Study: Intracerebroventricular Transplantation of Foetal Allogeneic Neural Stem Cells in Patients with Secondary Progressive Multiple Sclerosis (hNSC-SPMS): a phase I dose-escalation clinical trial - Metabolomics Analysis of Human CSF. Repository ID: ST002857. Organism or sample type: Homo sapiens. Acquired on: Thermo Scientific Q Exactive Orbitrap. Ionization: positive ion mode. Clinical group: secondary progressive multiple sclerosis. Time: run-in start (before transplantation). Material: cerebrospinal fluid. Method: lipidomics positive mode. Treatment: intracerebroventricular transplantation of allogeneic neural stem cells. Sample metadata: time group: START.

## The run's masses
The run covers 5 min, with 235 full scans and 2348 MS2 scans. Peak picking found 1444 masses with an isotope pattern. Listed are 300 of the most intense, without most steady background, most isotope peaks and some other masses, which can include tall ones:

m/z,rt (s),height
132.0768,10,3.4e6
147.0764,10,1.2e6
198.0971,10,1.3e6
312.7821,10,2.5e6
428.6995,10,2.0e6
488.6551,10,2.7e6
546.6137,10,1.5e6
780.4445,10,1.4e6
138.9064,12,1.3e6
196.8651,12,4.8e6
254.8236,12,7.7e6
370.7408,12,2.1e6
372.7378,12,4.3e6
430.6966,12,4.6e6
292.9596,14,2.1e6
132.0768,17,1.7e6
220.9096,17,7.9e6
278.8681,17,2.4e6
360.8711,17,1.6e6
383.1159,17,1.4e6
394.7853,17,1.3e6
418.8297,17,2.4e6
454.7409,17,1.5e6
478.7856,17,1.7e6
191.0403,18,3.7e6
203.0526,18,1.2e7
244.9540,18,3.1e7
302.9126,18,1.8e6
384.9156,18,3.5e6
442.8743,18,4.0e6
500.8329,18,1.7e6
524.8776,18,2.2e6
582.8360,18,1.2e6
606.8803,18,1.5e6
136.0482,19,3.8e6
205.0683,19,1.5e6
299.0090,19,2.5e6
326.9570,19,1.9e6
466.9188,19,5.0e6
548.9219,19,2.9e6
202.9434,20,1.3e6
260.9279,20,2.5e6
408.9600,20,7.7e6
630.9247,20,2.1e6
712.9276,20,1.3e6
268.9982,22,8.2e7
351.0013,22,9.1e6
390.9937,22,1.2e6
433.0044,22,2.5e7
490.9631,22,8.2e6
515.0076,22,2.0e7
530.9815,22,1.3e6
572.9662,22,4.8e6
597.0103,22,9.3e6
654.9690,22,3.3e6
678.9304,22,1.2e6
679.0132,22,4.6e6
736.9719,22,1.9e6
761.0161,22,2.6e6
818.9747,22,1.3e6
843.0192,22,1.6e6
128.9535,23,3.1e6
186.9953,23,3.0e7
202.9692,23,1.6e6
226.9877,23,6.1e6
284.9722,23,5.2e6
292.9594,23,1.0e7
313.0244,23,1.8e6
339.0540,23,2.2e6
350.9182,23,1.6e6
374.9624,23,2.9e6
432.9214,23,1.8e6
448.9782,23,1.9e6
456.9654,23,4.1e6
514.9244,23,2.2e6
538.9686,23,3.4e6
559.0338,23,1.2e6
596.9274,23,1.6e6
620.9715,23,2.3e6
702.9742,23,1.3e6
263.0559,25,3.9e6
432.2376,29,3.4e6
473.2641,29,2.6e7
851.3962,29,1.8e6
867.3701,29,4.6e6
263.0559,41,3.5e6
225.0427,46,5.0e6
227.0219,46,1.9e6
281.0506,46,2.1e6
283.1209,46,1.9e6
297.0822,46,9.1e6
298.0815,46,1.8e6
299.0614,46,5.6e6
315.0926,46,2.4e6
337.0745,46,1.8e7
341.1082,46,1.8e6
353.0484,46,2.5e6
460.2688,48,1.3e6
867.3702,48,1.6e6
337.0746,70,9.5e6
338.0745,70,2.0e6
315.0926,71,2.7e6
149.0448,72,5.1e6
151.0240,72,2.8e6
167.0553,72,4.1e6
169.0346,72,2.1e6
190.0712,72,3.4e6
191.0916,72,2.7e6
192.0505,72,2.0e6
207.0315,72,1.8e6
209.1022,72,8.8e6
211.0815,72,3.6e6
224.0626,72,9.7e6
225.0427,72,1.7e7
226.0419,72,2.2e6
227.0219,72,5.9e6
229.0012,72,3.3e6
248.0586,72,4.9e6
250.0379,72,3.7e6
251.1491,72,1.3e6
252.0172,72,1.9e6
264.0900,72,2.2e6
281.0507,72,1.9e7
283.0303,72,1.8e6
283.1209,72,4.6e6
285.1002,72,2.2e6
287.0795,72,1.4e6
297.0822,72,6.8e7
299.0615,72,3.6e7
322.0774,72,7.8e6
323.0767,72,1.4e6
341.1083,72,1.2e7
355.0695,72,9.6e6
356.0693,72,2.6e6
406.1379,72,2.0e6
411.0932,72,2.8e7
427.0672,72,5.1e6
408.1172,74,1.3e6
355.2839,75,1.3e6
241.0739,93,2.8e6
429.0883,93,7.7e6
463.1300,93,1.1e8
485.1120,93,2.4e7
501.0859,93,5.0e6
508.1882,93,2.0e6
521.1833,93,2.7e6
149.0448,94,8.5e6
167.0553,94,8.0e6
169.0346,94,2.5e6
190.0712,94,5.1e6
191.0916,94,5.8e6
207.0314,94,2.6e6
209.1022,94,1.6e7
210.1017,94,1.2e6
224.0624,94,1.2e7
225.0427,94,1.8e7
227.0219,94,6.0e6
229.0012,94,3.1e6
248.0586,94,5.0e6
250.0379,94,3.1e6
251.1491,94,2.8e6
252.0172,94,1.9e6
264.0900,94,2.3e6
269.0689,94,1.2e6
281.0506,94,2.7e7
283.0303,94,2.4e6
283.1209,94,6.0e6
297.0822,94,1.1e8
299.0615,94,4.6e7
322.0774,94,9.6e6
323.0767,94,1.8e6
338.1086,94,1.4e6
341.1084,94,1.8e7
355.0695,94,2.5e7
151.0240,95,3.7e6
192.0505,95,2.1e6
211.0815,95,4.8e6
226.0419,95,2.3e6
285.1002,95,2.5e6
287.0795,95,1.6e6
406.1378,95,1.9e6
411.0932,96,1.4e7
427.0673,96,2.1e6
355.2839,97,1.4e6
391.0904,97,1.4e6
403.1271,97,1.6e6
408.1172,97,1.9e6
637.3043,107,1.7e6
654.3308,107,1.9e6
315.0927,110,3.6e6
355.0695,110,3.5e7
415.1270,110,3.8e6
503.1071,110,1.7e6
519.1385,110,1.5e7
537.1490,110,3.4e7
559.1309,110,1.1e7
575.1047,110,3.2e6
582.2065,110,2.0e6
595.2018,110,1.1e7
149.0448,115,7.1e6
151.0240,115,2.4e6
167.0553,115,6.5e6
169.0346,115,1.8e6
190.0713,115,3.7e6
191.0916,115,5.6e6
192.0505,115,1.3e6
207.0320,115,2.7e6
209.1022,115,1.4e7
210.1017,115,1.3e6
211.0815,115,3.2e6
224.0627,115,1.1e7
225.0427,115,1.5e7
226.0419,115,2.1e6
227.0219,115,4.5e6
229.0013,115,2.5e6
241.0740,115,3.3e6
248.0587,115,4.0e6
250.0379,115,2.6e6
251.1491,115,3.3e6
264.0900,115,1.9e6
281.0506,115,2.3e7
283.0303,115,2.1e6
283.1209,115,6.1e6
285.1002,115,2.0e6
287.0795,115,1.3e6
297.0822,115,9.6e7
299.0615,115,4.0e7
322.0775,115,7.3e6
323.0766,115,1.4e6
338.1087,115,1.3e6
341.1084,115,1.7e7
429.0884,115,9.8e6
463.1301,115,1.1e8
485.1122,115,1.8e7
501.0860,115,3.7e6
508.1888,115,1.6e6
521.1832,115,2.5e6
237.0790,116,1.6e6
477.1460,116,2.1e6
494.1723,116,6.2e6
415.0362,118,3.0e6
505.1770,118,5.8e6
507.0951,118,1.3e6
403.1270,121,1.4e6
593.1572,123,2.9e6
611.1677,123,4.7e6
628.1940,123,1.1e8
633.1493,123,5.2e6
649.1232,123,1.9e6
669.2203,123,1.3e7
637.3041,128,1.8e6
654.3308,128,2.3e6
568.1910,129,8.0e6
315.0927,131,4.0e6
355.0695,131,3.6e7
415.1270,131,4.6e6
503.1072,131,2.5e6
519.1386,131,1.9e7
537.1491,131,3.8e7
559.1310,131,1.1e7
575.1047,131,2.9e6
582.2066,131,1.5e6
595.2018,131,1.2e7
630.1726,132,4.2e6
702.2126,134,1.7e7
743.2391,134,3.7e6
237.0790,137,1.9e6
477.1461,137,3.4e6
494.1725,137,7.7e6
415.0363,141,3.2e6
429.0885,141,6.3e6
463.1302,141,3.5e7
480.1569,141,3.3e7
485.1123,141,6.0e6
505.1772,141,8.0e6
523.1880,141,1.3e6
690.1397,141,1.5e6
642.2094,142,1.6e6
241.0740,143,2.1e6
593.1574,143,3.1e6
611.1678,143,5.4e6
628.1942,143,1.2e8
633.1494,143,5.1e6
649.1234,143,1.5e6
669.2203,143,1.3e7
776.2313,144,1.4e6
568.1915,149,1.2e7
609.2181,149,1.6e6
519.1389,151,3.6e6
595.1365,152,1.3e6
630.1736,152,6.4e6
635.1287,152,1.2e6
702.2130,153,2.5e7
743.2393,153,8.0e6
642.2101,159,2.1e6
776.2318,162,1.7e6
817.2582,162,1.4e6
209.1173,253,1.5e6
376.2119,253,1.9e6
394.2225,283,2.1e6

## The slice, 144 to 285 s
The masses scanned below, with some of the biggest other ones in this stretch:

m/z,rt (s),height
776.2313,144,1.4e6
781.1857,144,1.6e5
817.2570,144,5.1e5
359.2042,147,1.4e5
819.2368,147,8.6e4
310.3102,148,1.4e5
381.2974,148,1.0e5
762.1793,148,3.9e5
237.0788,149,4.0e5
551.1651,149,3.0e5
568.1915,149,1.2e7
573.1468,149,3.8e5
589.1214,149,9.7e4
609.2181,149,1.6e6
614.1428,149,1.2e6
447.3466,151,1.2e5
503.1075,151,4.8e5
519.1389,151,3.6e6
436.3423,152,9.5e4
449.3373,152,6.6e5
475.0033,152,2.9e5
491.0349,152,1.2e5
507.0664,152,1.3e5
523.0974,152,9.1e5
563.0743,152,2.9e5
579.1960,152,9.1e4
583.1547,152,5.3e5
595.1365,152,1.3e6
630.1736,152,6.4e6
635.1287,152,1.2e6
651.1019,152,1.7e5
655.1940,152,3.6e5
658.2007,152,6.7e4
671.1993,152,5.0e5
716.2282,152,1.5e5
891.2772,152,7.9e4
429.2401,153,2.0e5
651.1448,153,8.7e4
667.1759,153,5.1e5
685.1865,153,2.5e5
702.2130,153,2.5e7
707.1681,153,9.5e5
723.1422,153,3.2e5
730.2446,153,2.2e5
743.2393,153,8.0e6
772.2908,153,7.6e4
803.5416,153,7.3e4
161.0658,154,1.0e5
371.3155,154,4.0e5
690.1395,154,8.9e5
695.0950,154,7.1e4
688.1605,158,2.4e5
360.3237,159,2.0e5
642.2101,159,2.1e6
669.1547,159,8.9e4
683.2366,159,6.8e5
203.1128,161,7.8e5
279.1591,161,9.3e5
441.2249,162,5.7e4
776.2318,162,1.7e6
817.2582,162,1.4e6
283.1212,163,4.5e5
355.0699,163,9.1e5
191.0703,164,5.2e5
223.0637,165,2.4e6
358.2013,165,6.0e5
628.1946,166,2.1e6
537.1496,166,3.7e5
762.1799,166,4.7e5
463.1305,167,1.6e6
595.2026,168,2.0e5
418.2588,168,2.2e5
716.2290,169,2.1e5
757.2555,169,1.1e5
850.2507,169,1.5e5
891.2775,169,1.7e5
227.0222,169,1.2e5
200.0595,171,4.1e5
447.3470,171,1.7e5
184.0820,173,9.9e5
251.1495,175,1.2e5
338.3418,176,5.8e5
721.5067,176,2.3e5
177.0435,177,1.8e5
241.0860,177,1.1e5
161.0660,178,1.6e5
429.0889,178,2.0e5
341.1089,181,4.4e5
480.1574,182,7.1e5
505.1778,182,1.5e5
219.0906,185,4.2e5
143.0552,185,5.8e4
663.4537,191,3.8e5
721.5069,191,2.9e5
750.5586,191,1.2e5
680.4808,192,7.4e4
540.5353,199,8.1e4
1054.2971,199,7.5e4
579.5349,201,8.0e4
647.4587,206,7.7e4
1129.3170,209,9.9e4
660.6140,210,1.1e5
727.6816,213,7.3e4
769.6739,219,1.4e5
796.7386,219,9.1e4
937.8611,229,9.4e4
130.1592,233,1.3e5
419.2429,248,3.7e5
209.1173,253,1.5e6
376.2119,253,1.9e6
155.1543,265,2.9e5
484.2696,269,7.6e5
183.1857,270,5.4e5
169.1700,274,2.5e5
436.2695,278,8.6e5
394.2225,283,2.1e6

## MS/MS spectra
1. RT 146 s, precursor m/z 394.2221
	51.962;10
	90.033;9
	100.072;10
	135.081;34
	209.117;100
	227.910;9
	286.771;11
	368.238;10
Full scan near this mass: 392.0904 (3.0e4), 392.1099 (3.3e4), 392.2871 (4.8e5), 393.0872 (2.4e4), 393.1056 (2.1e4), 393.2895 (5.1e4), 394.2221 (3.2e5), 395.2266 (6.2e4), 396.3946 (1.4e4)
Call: Assigned product ions: 209.117 C12H17O3+, 135.081 C9H11O+. [M+NH4]+ of C21H28O6, probably Bisphenol A bis(2,3-dihydroxypropyl) ether, CC(C)(c1ccc(OCC(O)CO)cc1)c1ccc(OCC(O)CO)cc1. Confidence 0.85.
Candidates for C21H28O6 [M+NH4]+, with the chance of each: Bisphenol A bis(2,3-dihydroxypropyl) ether, CC(C)(c1ccc(OCC(O)CO)cc1)c1ccc(OCC(O)CO)cc1, p=0.85; other, p=0.15

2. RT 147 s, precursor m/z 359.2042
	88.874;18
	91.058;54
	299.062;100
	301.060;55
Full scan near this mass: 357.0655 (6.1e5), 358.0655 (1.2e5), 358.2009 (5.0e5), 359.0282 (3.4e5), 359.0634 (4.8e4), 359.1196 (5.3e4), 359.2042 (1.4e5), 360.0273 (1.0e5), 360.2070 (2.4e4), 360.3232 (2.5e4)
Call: Best ion formula, uncertain: C21H28NO4+. What was isolated is the M+1 isotope of that ion. The spectrum may be mixed.

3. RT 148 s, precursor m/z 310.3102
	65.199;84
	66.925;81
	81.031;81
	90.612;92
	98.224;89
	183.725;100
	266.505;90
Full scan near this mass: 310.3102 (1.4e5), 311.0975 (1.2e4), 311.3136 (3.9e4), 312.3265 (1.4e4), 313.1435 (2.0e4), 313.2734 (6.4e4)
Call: Best ion formula, uncertain: C20H40NO+. This scan alone may not settle the call. Some main peaks are unassigned, so the spectrum may be mixed.

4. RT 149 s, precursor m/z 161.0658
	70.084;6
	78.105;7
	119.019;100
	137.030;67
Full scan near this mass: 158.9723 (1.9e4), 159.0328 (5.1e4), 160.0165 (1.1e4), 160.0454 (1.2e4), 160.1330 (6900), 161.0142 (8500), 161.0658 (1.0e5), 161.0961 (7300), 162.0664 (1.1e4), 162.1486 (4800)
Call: Likely magnesium adduct ion: MgC5H13O4+. This scan alone may not settle the call. Confidence 0.79.

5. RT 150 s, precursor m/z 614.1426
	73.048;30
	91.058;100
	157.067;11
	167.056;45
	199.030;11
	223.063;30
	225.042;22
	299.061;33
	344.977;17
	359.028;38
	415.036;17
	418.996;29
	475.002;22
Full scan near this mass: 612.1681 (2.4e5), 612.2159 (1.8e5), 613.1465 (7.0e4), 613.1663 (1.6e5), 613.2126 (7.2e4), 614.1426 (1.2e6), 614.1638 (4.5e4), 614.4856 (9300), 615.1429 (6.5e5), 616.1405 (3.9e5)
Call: Likely siloxane background ion. Confidence 0.95.

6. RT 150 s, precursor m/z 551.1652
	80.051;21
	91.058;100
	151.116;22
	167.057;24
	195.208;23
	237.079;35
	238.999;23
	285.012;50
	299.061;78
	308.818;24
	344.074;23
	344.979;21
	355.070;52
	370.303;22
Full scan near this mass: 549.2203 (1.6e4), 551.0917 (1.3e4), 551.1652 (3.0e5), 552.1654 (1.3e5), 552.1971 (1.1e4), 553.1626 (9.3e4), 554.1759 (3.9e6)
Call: Likely siloxane background ion. Confidence 0.95.

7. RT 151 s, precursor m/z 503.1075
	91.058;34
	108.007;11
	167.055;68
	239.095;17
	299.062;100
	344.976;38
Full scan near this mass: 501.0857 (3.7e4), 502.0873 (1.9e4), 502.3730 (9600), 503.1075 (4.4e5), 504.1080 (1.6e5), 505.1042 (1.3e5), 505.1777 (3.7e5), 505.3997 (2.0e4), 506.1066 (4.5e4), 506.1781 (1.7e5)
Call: Likely siloxane background ion. Confidence 0.95.

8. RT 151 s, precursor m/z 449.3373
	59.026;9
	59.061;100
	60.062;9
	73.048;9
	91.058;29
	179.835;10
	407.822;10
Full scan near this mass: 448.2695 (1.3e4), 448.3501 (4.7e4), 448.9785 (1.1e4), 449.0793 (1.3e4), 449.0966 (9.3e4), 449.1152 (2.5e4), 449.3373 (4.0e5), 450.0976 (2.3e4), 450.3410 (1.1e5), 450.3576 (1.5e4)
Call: Best ion formula, uncertain: C26H45N2O4+. Confidence 0.52.

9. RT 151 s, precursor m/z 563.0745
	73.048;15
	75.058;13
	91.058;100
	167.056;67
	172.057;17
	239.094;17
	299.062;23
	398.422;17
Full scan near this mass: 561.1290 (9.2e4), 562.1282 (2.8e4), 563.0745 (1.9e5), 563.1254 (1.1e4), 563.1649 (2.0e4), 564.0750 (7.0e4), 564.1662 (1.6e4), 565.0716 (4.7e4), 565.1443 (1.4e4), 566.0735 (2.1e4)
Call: Likely siloxane background ion. Confidence 0.95.

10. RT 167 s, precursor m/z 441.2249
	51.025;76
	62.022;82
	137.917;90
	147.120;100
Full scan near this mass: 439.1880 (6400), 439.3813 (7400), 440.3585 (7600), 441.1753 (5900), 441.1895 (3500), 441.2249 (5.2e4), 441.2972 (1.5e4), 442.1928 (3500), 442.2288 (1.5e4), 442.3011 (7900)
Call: The ion is C24H34NaO6+. Another ion of the same compound would help confirm this. Some main peaks are unassigned, so the spectrum may be mixed.

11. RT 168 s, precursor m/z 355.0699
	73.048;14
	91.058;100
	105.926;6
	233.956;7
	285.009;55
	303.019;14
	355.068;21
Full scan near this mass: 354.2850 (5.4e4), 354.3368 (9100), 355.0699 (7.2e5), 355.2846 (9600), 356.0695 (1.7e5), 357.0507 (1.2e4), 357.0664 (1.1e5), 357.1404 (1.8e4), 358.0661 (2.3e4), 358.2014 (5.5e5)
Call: Likely siloxane background ion. Confidence 0.95.

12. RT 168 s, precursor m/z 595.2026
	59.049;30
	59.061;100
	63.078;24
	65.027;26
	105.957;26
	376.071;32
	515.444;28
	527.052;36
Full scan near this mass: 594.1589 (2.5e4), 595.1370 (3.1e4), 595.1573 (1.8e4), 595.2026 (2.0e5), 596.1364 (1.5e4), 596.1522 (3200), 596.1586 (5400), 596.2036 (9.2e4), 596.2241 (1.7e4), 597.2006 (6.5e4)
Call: No formula scored well. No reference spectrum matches.

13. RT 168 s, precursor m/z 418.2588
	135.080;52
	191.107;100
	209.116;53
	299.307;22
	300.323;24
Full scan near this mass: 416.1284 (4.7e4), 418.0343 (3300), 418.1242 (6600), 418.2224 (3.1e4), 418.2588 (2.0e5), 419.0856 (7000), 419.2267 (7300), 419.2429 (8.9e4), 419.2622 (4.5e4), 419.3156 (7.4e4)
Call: Best ion formula, uncertain: C24H36NO5+. Confidence 0.87.

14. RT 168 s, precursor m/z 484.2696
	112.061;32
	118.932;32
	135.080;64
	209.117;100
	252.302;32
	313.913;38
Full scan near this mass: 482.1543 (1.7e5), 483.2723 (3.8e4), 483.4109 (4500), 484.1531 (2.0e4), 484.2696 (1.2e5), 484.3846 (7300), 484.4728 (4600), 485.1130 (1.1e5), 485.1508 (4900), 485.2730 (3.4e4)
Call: Likely formula C28H34O6 ([M+NH4]+, ion C28H38NO6+). This scan alone may not settle the call. Confidence 0.92.
Candidates for C28H34O6 [M+NH4]+, with the chance of each: CC(C)(c1ccc(OCC(O)CO)cc1)c1ccc(OCC(O)COCc2ccccc2)cc1 (in silico), p=0.20; other, p=0.80

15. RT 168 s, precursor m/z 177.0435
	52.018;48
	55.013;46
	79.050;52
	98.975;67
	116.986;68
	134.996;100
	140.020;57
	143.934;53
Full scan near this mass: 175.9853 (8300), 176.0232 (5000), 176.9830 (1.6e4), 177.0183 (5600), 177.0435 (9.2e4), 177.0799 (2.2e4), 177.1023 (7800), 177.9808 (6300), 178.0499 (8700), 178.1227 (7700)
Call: Likely calcium adduct ion: CaC5H13O4+. This scan alone may not settle the call. Confidence 0.94.

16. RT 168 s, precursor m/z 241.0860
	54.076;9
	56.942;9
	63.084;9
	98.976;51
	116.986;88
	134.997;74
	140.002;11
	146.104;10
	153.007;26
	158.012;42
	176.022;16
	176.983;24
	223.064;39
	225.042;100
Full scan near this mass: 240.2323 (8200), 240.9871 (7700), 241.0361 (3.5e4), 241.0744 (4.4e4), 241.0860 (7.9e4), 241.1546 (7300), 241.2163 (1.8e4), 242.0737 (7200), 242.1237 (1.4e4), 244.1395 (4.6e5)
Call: Likely calcium adduct ion: CaC9H17N2O3+. Confidence 0.76. The spectrum may be mixed.

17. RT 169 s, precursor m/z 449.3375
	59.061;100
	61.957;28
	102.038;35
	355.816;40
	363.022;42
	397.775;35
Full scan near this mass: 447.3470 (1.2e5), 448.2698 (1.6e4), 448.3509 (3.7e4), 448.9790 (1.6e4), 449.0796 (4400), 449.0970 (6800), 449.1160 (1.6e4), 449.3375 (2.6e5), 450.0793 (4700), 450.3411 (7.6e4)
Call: Best ion formula, uncertain: C26H45N2O4+. This scan alone may not settle the call. Some main peaks are unassigned, so the spectrum may be mixed.

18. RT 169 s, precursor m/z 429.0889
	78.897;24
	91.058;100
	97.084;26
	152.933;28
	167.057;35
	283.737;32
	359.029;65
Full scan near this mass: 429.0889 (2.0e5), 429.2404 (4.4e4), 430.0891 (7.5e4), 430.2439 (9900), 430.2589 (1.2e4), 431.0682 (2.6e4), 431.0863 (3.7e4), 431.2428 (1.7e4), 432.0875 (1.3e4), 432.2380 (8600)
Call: Likely siloxane background ion. Confidence 0.95.

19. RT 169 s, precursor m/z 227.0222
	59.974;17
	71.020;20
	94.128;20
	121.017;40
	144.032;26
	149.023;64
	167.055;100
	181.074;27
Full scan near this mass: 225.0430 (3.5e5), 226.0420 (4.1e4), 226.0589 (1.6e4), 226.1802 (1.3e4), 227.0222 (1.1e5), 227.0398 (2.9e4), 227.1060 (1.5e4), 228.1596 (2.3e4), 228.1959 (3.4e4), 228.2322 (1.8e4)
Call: Likely siloxane background ion. Confidence 0.95.

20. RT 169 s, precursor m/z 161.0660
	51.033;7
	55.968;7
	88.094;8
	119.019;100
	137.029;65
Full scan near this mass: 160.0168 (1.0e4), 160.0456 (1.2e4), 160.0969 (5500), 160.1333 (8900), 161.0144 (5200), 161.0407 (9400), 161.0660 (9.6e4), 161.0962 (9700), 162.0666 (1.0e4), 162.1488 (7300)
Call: Likely magnesium adduct ion: MgC5H13O4+. This scan alone may not settle the call. Confidence 0.79.

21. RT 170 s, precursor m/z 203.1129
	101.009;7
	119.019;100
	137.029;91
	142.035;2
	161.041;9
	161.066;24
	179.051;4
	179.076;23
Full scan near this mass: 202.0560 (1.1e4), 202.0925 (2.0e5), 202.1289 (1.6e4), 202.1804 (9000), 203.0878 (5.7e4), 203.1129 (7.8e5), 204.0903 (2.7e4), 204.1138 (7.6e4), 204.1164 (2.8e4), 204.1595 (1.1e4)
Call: Likely magnesium adduct ion: MgC8H19O4+. Confidence 0.80.

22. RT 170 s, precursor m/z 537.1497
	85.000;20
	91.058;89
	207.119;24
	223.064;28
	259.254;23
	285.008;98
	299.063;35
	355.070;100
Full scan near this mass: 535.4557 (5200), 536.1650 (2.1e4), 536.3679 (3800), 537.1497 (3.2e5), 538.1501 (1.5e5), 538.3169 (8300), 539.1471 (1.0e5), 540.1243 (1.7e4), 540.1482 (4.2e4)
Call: Likely siloxane background ion. Confidence 0.95.

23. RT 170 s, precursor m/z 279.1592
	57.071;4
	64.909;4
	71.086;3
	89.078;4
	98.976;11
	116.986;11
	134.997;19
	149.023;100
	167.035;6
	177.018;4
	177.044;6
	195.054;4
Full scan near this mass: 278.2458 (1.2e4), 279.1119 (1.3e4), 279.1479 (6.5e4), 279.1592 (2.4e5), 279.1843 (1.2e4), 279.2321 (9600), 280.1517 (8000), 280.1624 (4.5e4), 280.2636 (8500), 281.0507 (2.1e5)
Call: Tentatively MEHP, CCCCC(CC)COC(=O)c1ccccc1C(=O)O (C16H22O4, [M+H]+). Confidence 0.55. Class: Benzene and substituted derivatives.
Candidates for C16H22O4 [M+H]+, with the chance of each: MEHP, CCCCC(CC)COC(=O)c1ccccc1C(=O)O, p=0.55; Dibutyl phthalate, CCCCOC(=O)c1ccccc1C(=O)OCCCC, p=0.08; Octyl hydrogen phthalate, CCCCCCCCOC(=O)c1ccccc1C(=O)O, p=0.06; Diisobutyl phthalate, CC(C)COC(=O)c1ccccc1C(=O)OCC(C)C, p=0.04; other, p=0.27

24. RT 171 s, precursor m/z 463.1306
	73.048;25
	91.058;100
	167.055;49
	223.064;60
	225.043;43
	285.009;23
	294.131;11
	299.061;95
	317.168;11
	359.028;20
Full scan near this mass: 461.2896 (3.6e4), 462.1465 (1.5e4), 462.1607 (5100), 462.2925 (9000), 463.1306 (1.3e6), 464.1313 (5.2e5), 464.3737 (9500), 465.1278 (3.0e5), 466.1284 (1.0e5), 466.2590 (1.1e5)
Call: Likely siloxane background ion. Confidence 0.90.

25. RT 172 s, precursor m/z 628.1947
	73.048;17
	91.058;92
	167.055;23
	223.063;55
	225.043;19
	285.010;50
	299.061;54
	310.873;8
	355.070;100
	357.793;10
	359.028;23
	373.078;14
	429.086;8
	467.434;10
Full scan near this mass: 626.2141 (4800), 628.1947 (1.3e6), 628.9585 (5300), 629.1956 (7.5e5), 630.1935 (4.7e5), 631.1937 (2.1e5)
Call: Likely siloxane background ion. Confidence 0.95.

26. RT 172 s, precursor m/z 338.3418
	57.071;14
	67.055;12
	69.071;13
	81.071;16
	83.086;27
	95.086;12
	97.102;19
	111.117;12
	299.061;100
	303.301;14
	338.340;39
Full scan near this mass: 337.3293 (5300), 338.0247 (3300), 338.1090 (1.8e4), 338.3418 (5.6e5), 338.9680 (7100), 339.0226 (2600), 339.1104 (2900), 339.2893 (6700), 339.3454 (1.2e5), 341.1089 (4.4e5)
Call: The ion is C22H44NO+. Confidence 0.98. Class: Fatty Acyls.

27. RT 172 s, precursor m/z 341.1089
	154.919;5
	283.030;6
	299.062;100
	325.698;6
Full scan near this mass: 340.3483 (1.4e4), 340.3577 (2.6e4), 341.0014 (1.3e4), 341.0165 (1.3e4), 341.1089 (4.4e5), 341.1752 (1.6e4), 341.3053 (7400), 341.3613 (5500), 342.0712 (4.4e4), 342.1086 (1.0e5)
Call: Likely siloxane background ion. This scan alone may not settle the call. Confidence 0.93.

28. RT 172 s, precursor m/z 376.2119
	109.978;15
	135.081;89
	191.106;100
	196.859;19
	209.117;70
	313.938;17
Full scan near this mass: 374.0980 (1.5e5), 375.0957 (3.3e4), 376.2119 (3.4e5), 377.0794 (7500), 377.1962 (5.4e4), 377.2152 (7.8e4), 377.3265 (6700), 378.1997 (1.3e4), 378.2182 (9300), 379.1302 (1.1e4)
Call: [M+NH4]+ of C21H26O5, probably Bisphenol A (2,3-dihydroxypropyl) glycidyl ether, CC(C)(c1ccc(OCC(O)CO)cc1)c1ccc(OCC2CO2)cc1. Confidence 0.86. Class: Benzene and substituted derivatives.
Candidates for C21H26O5 [M+NH4]+, with the chance of each: Bisphenol A (2,3-dihydroxypropyl) glycidyl ether, CC(C)(c1ccc(OCC(O)CO)cc1)c1ccc(OCC2CO2)cc1, p=0.86; other, p=0.14

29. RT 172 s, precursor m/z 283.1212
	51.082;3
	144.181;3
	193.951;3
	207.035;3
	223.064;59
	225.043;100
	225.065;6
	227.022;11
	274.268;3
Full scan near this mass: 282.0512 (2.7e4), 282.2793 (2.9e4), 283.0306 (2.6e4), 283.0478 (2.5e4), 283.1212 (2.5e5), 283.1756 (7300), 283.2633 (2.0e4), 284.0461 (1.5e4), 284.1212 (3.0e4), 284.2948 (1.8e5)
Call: Likely siloxane background ion. Confidence 0.95.

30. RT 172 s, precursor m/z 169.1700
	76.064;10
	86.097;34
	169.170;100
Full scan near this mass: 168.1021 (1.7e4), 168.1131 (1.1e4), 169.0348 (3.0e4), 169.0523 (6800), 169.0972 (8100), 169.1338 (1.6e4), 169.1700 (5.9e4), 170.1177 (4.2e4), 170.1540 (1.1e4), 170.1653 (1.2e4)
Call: Likely formula C10H20N2 ([M+H]+, ion C10H21N2+). This scan alone may not settle the call. Confidence 0.78. The spectrum may be mixed.
Candidates for C10H20N2 [M+H]+, with the chance of each: 4-Piperidinopiperidine, C1CCN(C2CCNCC2)CC1, p=0.29; other, p=0.71

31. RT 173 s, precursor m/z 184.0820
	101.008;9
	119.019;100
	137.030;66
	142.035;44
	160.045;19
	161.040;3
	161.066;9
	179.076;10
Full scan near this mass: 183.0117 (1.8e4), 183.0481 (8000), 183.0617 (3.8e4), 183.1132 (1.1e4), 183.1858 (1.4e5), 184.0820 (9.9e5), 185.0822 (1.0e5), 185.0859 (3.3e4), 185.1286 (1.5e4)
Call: Likely magnesium adduct ion: MgC7H14NO3+. Confidence 0.67.

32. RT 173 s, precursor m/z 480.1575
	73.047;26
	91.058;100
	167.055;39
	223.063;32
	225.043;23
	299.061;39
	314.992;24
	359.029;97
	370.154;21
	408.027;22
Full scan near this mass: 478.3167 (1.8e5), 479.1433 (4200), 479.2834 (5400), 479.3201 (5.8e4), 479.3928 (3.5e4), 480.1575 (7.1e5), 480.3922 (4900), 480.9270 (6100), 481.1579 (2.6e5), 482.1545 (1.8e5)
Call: Likely siloxane background ion. Confidence 0.95.

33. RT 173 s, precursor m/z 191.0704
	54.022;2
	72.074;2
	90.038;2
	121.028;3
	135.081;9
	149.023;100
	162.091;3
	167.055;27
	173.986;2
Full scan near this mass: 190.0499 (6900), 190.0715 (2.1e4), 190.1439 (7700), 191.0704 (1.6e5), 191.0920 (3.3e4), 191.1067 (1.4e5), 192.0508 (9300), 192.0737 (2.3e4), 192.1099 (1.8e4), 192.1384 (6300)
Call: Precursor loses C3H6 to 149.023. Best ion formula, uncertain: C11H11O3+. The call may need more than this one scan. Confidence 0.79. The spectrum may be mixed.
Candidates for C11H12O4 [M+H-H2O]+, with the chance of each: 2-propoxycarbonylbenzoic acid, CCCOC(=O)c1ccccc1C(=O)O, p=0.25; other, p=0.75

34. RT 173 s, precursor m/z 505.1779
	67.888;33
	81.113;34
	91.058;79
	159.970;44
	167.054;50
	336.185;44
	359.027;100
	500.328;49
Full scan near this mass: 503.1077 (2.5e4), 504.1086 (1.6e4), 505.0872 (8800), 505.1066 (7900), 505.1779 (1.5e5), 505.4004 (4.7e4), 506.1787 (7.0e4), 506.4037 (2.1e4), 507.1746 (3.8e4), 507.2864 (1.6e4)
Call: Likely siloxane background ion. Confidence 0.95.

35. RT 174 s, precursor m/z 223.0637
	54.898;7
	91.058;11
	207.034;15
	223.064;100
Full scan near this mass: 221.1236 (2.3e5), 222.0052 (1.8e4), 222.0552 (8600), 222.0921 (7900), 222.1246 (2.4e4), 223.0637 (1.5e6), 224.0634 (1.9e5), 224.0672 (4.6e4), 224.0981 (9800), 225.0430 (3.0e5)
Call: [M+H]+ of C9H18S3, probably Trithioacetone, CC1(C)SC(C)(C)SC(C)(C)S1. This scan alone may not settle the call. Confidence 0.76.
Candidates for C9H18S3 [M+H]+, with the chance of each: Trithioacetone, CC1(C)SC(C)(C)SC(C)(C)S1, p=0.76; other, p=0.24

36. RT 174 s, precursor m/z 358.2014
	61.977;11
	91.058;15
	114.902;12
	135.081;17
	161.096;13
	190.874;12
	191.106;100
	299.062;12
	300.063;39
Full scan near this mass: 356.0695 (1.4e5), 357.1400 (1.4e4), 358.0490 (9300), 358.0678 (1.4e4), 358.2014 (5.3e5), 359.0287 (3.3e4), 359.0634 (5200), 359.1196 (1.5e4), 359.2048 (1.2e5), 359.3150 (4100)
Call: Fragment formulas: 191.106 C12H15O2+, 135.081 C9H11O+. [M+NH4]+ of C21H24O4, probably Bisphenol A diglycidyl ether, CC(C)(c1ccc(OCC2CO2)cc1)c1ccc(OCC2CO2)cc1. Confidence 0.70.
Candidates for C21H24O4 [M+NH4]+, with the chance of each: Bisphenol A diglycidyl ether, CC(C)(c1ccc(OCC2CO2)cc1)c1ccc(OCC2CO2)cc1, p=0.70; other, p=0.30

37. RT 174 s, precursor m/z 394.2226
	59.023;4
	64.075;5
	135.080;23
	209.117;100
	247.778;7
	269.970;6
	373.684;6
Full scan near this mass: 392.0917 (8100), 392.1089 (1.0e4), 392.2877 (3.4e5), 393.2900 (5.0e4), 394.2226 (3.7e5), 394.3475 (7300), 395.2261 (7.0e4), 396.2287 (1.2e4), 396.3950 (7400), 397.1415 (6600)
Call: [M+NH4]+ of C21H28O6, probably Bisphenol A bis(2,3-dihydroxypropyl) ether, CC(C)(c1ccc(OCC(O)CO)cc1)c1ccc(OCC(O)CO)cc1. Confidence 0.85.
Candidates for C21H28O6 [M+NH4]+, with the chance of each: Bisphenol A bis(2,3-dihydroxypropyl) ether, CC(C)(c1ccc(OCC(O)CO)cc1)c1ccc(OCC(O)CO)cc1, p=0.85; other, p=0.15

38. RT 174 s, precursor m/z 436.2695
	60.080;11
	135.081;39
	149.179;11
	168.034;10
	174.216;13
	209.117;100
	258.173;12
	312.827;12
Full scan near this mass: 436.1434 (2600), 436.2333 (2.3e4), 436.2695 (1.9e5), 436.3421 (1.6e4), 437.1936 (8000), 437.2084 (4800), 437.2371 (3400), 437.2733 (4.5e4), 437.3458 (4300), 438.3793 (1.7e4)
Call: [M+NH4]+ of C24H34O6, probably CC(C)OCC(O)COc1ccc(C(C)(C)c2ccc(OCC(O)CO)cc2)cc1. This scan alone may not settle the call. Confidence 0.73.
Candidates for C24H34O6 [M+NH4]+, with the chance of each: CC(C)OCC(O)COc1ccc(C(C)(C)c2ccc(OCC(O)CO)cc2)cc1, p=0.73; other, p=0.27

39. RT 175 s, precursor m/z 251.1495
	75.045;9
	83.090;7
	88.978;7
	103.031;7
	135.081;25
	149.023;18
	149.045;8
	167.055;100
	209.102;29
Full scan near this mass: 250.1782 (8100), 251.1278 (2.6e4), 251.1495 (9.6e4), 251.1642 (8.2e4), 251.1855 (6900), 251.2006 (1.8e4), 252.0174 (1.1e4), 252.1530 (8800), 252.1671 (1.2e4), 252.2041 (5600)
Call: No formula scored well. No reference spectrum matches. The spectrum may be mixed.

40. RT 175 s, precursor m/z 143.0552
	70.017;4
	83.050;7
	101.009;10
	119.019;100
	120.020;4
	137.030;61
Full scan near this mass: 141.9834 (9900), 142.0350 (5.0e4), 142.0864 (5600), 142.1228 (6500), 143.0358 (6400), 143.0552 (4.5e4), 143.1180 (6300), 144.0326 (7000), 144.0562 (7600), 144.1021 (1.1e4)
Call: Likely magnesium adduct ion: MgC5H11O3+. Confidence 0.75.

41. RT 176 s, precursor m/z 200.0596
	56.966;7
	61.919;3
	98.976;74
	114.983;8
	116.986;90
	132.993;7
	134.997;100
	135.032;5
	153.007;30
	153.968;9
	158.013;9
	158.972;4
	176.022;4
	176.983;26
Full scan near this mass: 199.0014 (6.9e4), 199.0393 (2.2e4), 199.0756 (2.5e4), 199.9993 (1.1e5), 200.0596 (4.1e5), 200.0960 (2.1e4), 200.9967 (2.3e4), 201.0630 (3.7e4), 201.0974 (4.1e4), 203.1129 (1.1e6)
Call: Likely calcium adduct ion: CaC8H13N2Na+. Confidence 0.68.

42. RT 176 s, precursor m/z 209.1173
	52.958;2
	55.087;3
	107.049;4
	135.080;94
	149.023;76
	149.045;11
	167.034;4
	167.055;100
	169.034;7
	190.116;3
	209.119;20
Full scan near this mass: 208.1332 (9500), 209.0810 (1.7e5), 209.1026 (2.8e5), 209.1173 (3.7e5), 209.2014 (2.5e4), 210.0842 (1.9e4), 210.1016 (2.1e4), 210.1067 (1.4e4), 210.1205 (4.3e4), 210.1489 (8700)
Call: Appears at about the same time as scan 28, which has this ion among its fragments, so it may be a piece broken off in the ion source. Without that clue: The ion is C12H17O3+. Possibly formed in the source. Some main peaks are unassigned, so the spectrum may be mixed. The spectrum may be mixed.

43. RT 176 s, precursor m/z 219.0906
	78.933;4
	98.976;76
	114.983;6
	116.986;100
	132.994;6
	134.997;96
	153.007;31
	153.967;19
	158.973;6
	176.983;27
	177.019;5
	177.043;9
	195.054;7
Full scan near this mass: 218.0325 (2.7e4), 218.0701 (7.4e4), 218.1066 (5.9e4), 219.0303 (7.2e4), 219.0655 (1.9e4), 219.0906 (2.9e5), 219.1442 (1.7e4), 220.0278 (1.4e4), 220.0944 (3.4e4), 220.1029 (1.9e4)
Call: Likely calcium adduct ion: CaC8H19O4+. Confidence 0.91.

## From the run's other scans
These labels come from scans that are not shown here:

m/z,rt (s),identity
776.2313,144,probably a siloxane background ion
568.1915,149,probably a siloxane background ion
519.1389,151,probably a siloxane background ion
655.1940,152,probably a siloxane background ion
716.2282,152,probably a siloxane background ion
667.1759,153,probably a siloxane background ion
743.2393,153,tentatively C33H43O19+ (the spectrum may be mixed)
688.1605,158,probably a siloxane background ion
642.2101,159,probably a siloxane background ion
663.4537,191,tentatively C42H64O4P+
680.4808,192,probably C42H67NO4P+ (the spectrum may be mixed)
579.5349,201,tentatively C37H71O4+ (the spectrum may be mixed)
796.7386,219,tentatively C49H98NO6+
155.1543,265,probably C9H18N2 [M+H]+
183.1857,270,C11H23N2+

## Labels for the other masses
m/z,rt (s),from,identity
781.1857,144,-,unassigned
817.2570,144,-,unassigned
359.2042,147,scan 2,perhaps an isotope peak of C21H28NO4+
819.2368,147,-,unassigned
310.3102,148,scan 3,tentatively C20H40NO+ (the spectrum may be mixed)
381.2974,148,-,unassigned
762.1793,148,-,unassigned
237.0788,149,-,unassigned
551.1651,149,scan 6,probably a siloxane background ion
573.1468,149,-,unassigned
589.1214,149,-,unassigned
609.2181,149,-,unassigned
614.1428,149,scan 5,probably a siloxane background ion
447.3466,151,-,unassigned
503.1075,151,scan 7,probably a siloxane background ion
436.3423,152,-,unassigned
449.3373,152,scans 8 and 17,tentatively C26H45N2O4+
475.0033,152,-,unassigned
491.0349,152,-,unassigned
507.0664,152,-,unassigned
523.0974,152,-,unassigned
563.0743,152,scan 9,probably a siloxane background ion
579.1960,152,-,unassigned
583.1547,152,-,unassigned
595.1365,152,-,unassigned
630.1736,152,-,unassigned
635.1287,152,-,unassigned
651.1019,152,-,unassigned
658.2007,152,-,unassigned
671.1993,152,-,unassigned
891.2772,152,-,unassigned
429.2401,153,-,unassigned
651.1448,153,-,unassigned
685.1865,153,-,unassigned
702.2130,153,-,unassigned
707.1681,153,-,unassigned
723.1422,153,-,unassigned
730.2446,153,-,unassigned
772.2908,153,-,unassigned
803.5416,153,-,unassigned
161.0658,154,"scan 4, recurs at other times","probably a magnesium adduct ion (perhaps background, or a peak's tail)"
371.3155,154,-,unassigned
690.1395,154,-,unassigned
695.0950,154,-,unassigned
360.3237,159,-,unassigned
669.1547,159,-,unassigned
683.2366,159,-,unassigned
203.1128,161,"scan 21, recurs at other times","probably a magnesium adduct ion (perhaps background, or a peak's tail)"
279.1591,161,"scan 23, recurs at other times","tentatively MEHP, C16H22O4 [M+H]+, usually a lab contaminant (perhaps background, or a peak's tail)"
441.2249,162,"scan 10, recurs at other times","probably C24H34NaO6+ (the spectrum may be mixed) (perhaps background, or a peak's tail)"
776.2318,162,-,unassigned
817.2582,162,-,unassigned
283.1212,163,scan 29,probably a siloxane background ion
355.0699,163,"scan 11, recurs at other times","probably a siloxane background ion (perhaps background, or a peak's tail)"
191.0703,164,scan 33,tentatively C11H11O3+ (the spectrum may be mixed)
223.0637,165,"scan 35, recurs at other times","likely Trithioacetone, C9H18S3 [M+H]+ (perhaps background, or a peak's tail)"
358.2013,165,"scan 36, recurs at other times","likely Bisphenol A diglycidyl ether, C21H24O4 [M+NH4]+, usually a lab contaminant (perhaps background, or a peak's tail)"
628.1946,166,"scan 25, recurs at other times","probably a siloxane background ion (perhaps background, or a peak's tail)"
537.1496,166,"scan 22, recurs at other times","probably a siloxane background ion (perhaps background, or a peak's tail)"
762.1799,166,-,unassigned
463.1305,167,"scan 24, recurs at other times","probably a siloxane background ion (perhaps background, or a peak's tail)"
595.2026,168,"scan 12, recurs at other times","unassigned (perhaps background, or a peak's tail)"
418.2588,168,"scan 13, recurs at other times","tentatively C24H36NO5+ (perhaps background, or a peak's tail)"
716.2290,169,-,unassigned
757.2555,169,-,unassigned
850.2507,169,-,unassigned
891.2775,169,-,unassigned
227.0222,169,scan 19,probably a siloxane background ion
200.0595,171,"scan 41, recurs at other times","probably a calcium adduct ion (perhaps background, or a peak's tail)"
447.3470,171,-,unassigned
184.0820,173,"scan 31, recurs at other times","probably a magnesium adduct ion (perhaps background, or a peak's tail)"
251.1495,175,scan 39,unassigned
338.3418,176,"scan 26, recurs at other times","C22H44NO+ (perhaps background, or a peak's tail)"
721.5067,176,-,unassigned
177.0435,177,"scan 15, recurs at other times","probably a calcium adduct ion (perhaps background, or a peak's tail)"
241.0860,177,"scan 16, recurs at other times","probably a calcium adduct ion (perhaps background, or a peak's tail)"
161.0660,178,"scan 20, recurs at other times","probably a magnesium adduct ion (perhaps background, or a peak's tail)"
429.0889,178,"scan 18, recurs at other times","probably a siloxane background ion (perhaps background, or a peak's tail)"
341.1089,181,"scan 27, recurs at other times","probably a siloxane background ion (perhaps background, or a peak's tail)"
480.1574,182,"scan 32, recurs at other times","probably a siloxane background ion (perhaps background, or a peak's tail)"
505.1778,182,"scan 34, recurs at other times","probably a siloxane background ion (perhaps background, or a peak's tail)"
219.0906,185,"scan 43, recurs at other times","probably a calcium adduct ion (perhaps background, or a peak's tail)"
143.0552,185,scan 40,probably a magnesium adduct ion
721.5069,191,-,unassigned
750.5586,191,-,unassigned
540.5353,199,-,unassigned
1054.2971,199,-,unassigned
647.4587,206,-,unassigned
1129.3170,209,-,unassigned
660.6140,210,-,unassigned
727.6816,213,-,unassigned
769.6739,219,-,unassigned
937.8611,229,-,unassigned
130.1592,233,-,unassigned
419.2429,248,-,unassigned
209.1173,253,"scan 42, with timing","C12H17O3+, probably an in-source fragment of the molecule that gives 376.2119 (C21H26O5), usually a lab contaminant"
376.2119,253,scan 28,"likely Bisphenol A (2,3-dihydroxypropyl) glycidyl ether, C21H26O5 [M+NH4]+, usually a lab contaminant"
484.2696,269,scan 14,probably C28H34O6 [M+NH4]+
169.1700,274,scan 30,probably C10H20N2 [M+H]+ (the spectrum may be mixed)
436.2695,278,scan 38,"likely CC(C)OCC(O)COc1ccc(C(C)(C)c2ccc(OCC(O)CO)cc2)cc1, C24H34O6 [M+NH4]+, usually a lab contaminant"
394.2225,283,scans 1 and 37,"likely Bisphenol A bis(2,3-dihydroxypropyl) ether, C21H28O6 [M+NH4]+, usually a lab contaminant"

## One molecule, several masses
- At 253 s, 2 masses probably come from one molecule, likely Bisphenol A (2,3-dihydroxypropyl) glycidyl ether (C21H26O5), usually a lab contaminant: 376.2119 [M+NH4]+ and 209.1173 fragment.